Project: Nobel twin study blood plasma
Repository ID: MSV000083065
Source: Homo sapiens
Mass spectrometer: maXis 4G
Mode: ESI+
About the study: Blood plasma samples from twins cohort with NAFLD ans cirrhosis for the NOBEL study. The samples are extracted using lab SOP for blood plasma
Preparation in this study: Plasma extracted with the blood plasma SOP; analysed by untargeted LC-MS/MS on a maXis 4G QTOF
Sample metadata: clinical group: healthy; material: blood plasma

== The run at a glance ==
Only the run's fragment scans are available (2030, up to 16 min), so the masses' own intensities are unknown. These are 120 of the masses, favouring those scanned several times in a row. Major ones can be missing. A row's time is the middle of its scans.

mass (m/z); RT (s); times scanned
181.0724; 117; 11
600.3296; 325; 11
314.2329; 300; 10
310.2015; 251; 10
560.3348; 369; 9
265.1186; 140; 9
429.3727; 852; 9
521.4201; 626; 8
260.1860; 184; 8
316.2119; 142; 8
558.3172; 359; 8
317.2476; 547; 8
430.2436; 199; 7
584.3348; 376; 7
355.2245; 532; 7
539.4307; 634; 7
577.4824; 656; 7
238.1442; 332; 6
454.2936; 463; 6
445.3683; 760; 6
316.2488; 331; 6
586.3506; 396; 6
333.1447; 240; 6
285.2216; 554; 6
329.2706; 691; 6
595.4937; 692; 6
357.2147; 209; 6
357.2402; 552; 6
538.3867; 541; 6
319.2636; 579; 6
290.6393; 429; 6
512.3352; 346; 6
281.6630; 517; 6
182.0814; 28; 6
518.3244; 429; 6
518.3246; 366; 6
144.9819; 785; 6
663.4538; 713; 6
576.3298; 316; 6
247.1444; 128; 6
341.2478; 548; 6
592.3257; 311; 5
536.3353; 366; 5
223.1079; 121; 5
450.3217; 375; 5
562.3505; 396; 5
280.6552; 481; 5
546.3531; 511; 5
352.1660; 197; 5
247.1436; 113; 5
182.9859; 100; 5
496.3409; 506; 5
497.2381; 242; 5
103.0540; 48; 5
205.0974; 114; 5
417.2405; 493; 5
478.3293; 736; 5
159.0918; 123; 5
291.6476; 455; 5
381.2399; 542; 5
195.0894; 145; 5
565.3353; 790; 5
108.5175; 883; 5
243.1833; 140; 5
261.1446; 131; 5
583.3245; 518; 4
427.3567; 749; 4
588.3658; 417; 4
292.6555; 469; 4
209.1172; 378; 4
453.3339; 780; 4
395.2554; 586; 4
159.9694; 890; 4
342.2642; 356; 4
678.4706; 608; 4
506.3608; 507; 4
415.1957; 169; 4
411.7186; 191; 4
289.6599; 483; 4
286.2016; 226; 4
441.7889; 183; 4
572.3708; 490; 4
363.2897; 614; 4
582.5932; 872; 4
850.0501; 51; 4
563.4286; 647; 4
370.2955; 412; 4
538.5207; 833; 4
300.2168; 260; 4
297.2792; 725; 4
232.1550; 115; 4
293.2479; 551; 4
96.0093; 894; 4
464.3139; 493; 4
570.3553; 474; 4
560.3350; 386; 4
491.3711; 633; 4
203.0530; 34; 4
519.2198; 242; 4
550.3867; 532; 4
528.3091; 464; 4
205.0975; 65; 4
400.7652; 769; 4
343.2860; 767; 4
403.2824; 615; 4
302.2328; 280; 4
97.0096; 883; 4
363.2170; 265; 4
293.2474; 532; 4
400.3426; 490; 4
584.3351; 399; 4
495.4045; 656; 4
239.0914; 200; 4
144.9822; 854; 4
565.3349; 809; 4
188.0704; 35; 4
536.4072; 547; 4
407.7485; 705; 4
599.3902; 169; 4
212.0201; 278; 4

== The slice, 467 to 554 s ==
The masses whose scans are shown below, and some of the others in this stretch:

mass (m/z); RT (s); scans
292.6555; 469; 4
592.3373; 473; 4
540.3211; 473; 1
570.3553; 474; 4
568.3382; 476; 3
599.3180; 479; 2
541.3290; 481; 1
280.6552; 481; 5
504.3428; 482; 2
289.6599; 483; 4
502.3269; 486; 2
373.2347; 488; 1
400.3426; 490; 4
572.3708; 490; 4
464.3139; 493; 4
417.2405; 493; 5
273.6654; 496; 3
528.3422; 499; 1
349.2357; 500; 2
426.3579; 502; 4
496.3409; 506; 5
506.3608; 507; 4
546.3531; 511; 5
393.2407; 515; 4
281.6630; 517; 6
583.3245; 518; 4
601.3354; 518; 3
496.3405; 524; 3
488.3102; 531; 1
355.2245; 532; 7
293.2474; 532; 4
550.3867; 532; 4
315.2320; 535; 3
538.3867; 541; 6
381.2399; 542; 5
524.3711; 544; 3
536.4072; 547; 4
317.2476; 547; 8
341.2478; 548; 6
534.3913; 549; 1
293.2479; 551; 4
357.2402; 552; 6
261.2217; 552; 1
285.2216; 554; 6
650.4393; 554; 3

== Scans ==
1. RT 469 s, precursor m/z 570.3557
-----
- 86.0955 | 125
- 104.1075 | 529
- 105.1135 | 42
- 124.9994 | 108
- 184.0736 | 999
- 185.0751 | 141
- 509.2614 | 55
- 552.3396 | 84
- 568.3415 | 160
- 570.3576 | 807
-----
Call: Lipid: LPC 22:5 (C30H52NO7P, [M+H]+).
Peak assignments:
  86.0955 C5H12N+
  104.1075 C5H14NO+
  124.9994 C2H6O4P+
  184.0736 C5H15NO4P+
  570.3576 C30H53NO7P+ (precursor)

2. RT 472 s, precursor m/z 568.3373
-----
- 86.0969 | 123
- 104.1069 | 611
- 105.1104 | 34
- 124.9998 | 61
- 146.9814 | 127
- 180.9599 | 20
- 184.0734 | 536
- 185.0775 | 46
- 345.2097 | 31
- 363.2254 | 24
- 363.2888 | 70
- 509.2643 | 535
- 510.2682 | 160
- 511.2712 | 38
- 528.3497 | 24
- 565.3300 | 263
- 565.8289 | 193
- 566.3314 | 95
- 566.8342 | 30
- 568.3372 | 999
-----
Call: Likely formula C28H52NO7P ([M+Na]+, ion C28H52NNaO7P+). Confidence 0.90. Class: Glycerophospholipids.
Peak assignments:
  86.0969 C5H12N+
  104.1069 C5H14NO+
  146.9814 C2H5NaO4P+
  363.2888 C23H39O3+
  509.2643 C25H43NaO7P+ (loss of C3H9N)
  568.3372 C28H52NNaO7P+ (precursor)

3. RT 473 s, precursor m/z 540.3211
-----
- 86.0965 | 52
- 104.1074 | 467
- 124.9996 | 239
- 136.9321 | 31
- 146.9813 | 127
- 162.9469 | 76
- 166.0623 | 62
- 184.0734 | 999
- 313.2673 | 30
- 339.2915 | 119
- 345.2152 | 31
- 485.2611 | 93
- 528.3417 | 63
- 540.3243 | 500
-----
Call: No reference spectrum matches. No formula scored well. By mass alone: 104.1074 C5H14NO+, 86.0965 C5H12N+. Possible markers: 104.1074 (choline).

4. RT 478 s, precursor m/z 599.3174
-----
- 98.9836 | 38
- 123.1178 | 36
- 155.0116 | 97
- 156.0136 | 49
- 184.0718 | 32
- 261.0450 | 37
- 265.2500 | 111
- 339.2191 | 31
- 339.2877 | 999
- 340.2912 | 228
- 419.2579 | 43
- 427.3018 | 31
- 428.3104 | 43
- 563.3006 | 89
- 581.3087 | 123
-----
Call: The ion is C27H52O12P+.

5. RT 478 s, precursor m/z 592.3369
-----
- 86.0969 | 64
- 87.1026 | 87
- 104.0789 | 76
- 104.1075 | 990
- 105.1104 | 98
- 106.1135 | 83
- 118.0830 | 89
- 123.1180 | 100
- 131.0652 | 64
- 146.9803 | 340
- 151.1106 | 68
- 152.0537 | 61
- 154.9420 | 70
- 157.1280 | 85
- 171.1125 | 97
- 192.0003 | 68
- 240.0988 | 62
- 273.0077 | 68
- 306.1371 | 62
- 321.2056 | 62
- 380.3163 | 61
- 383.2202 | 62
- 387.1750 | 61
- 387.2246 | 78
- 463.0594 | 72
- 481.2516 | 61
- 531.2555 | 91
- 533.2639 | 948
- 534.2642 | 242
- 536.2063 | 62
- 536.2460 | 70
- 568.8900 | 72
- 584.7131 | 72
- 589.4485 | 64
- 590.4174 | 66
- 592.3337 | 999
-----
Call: Comes out with scan 1, and together they fit one molecule, C30H52NO7P, as [M+H]+ there and [M+Na]+ here. From this scan alone: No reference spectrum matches. No formula scored well. Mass differences fit C3H9N to 533.2639. By mass alone: 171.1125 C8H15N2O2+, 86.0969 C5H12N+.

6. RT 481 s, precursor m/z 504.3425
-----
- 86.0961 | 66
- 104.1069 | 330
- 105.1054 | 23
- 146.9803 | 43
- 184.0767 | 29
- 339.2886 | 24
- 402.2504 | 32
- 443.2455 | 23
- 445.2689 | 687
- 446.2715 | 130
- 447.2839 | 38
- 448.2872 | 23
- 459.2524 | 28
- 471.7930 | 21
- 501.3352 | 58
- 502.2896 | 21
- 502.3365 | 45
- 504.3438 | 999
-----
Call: A weak lead: LPC O-16:0, C24H52NO6P, [M+Na]+. Confidence 0.64.
Peak assignments:
  86.0961 C5H12N+
  104.1069 C5H14NO+
  445.2689 C21H43NaO6P+ (loss of C3H9N)
  447.2839 C21H45NaO6P+ (loss of C3H7N)
  504.3438 C24H52NNaO6P+ (precursor)

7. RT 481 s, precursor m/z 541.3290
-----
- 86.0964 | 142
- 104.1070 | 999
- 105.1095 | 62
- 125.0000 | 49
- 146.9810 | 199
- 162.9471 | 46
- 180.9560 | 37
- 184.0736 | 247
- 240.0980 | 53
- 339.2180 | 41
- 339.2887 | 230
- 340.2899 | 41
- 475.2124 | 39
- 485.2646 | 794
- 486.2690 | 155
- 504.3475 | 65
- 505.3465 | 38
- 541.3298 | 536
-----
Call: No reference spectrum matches. No formula scored well. By mass alone: 104.1070 C5H14NO+, 86.0964 C5H12N+. Possible markers: 104.1070 (choline).

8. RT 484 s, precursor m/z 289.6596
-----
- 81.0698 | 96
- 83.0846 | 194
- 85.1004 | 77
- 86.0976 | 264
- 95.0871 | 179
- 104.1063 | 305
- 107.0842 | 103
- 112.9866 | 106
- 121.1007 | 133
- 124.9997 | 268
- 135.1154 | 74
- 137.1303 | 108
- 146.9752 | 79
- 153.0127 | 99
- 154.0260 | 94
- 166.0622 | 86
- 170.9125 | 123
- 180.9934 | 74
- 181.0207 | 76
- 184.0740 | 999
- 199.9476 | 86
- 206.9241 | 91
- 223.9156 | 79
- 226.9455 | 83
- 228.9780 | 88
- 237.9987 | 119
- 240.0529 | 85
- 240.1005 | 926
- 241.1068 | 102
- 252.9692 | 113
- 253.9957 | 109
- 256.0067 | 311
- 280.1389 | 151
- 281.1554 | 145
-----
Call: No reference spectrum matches. No formula scored well. By mass alone: 81.0698 C6H9+.

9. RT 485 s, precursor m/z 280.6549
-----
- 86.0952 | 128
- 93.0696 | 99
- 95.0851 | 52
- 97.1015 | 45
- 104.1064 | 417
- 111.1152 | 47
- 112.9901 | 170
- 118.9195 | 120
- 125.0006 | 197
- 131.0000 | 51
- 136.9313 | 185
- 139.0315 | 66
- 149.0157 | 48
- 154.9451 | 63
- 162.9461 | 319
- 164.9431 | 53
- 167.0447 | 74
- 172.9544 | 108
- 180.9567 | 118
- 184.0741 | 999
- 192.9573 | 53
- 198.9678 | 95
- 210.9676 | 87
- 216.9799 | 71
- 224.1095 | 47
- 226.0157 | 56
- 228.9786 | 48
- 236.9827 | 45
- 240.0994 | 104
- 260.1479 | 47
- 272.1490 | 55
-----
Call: Likely inorganic or metal-containing ion. Confidence 0.80.

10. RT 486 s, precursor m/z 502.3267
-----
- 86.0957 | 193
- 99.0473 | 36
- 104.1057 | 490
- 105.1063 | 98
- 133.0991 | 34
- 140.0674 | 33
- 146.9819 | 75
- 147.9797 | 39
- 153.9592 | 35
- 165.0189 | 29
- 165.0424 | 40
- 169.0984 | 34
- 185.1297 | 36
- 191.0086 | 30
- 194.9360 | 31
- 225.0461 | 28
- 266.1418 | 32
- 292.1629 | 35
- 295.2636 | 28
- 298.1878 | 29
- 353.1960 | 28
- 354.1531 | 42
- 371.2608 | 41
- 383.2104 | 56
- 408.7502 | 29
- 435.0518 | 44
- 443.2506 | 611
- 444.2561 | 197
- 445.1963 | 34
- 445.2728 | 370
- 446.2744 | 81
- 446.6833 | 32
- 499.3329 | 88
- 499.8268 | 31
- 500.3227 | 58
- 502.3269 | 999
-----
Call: The ion is C24H50NNaO6P+.

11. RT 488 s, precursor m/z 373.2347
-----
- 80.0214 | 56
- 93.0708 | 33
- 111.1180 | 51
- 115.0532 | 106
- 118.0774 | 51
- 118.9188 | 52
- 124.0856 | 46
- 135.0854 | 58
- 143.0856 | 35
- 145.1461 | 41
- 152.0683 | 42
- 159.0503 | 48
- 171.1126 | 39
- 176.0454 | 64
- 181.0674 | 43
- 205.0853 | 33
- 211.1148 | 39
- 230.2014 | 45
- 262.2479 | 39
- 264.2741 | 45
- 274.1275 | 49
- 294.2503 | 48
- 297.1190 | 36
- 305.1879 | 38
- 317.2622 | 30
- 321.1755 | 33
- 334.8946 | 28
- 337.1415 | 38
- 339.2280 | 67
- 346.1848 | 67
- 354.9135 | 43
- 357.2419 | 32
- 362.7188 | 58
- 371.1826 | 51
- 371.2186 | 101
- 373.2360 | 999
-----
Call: Best ion formula, uncertain: C21H34NaO4+. This scan alone may not settle the call.

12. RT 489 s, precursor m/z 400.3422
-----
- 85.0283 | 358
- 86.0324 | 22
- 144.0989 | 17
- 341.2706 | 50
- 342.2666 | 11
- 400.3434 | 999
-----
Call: The ion is C23H46NO4+. Confidence 0.97. Class: Fatty Acyls. This scan alone may not settle the call.
Peak assignments:
  85.0283 C4H5O2+
  400.3434 C23H46NO4+ (precursor)

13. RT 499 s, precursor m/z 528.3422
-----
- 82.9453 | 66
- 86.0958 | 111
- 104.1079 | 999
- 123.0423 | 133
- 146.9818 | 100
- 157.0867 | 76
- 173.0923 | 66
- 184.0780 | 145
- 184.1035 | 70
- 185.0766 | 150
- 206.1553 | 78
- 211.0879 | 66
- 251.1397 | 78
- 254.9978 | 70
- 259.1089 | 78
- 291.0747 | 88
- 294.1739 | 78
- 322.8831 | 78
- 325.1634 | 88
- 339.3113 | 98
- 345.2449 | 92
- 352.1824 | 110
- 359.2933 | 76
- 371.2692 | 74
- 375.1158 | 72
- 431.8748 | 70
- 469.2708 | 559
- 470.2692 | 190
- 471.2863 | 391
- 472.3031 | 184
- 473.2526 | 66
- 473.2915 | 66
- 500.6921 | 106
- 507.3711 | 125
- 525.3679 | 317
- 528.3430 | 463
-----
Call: Likely the lipid LPC O-18:2 (C26H52NO6P, [M+Na]+).

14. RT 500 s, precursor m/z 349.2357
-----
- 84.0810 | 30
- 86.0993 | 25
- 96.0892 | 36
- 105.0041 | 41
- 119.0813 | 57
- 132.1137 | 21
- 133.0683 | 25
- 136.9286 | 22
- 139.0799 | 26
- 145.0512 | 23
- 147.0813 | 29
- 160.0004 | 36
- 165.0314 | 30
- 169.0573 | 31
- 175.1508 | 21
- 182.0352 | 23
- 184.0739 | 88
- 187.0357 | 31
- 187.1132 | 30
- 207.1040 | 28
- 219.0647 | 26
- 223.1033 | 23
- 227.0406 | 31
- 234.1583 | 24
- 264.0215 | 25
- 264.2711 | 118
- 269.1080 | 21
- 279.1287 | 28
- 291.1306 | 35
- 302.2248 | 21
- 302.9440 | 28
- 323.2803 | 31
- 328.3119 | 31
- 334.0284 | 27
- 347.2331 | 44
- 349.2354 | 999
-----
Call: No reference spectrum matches. No formula scored well. By mass alone: 145.0512 C7H5N4+, 119.0813 C4H11N2O2+, 84.0810 C5H10N+. Possible markers: 84.0810 (lysine or pipecolate immonium).

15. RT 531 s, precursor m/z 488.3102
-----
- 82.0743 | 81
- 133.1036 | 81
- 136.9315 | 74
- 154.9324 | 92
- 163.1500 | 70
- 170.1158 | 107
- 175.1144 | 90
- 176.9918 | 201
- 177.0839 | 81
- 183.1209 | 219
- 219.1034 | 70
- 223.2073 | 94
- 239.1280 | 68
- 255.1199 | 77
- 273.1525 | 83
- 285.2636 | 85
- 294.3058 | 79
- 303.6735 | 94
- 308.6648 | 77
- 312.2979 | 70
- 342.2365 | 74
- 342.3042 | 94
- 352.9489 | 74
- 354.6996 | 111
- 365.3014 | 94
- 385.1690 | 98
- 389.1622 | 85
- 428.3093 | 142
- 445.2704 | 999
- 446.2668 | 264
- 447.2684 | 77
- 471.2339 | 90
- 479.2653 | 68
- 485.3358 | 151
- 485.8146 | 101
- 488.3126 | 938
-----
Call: Best ion formula, uncertain: C23H48NNaO6P+. This scan alone may not settle the call.

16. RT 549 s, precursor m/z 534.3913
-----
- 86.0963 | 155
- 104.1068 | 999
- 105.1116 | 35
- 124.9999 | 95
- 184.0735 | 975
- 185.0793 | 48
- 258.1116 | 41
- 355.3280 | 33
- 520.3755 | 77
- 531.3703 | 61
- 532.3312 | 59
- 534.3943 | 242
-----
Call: Likely formula C28H56NO6P ([M+H]+, ion C28H57NO6P+). Confidence 0.92. Class: Glycerophospholipids.
Peak assignments:
  86.0963 C5H12N+
  104.1068 C5H14NO+
  124.9999 C2H6O4P+
  184.0735 C5H15NO4P+
  520.3755 C27H55NO6P+ (loss of CH2)
  534.3943 C28H57NO6P+ (precursor)

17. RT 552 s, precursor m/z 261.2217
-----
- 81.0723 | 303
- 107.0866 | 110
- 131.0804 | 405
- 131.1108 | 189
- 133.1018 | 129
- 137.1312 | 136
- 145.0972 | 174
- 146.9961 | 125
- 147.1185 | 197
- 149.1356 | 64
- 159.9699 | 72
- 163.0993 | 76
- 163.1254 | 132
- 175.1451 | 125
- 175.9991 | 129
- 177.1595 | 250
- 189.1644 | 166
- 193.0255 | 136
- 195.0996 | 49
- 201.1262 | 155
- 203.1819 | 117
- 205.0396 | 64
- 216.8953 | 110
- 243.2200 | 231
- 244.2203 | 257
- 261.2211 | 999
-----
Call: The ion is C18H29O+. This scan alone may not settle the call. Some main peaks are unassigned, so the spectrum may be mixed.

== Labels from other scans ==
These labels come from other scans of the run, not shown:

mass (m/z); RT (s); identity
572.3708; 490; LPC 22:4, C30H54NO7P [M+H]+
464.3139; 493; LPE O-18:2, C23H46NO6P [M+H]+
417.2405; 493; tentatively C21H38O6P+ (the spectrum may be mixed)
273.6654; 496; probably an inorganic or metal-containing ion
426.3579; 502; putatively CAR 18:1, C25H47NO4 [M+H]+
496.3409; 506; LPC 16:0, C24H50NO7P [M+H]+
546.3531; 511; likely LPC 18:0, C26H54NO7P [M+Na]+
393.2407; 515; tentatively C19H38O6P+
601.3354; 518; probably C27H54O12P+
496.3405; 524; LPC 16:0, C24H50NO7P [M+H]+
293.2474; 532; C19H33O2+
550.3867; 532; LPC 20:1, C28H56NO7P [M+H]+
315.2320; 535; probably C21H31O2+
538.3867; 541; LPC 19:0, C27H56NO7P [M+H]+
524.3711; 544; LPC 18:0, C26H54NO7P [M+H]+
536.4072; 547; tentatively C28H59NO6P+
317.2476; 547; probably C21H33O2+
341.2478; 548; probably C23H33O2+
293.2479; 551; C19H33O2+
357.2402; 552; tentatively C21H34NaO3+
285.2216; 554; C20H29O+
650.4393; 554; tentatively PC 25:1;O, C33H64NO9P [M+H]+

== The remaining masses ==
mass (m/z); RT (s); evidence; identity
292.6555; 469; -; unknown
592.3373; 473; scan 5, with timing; probably [M+Na]+ of the molecule that gives 570.3553 (LPC 22:5)
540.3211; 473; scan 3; unknown
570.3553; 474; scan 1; LPC 22:5, C30H52NO7P [M+H]+
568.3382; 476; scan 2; probably C28H52NO7P [M+Na]+
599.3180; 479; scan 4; probably C27H52O12P+
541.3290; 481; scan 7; unknown
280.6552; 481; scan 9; probably an inorganic or metal-containing ion
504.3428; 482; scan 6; tentatively LPC O-16:0, C24H52NO6P [M+Na]+
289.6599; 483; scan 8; unknown
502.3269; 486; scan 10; probably C24H50NNaO6P+
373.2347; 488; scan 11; tentatively C21H34NaO4+
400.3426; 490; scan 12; probably C23H46NO4+
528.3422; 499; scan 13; likely LPC O-18:2, C26H52NO6P [M+Na]+
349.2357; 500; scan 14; unknown
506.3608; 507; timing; probably [M+H-H2O]+ of the molecule that gives 546.3531 (likely LPC 18:0)
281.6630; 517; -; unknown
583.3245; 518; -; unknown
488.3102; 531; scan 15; tentatively C23H48NNaO6P+
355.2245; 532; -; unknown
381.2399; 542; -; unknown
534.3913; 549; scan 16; probably C28H56NO6P [M+H]+
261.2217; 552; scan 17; probably C18H29O+ (the spectrum may be mixed)

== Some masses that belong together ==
- At 474 s, 2 masses probably come from one molecule, LPC 22:5 (C30H52NO7P): 570.3553 [M+H]+ and 592.3373 [M+Na]+.
- At 511 s, 2 masses probably come from one molecule, likely LPC 18:0 (C26H54NO7P): 546.3531 [M+Na]+ and 506.3608 [M+H-H2O]+.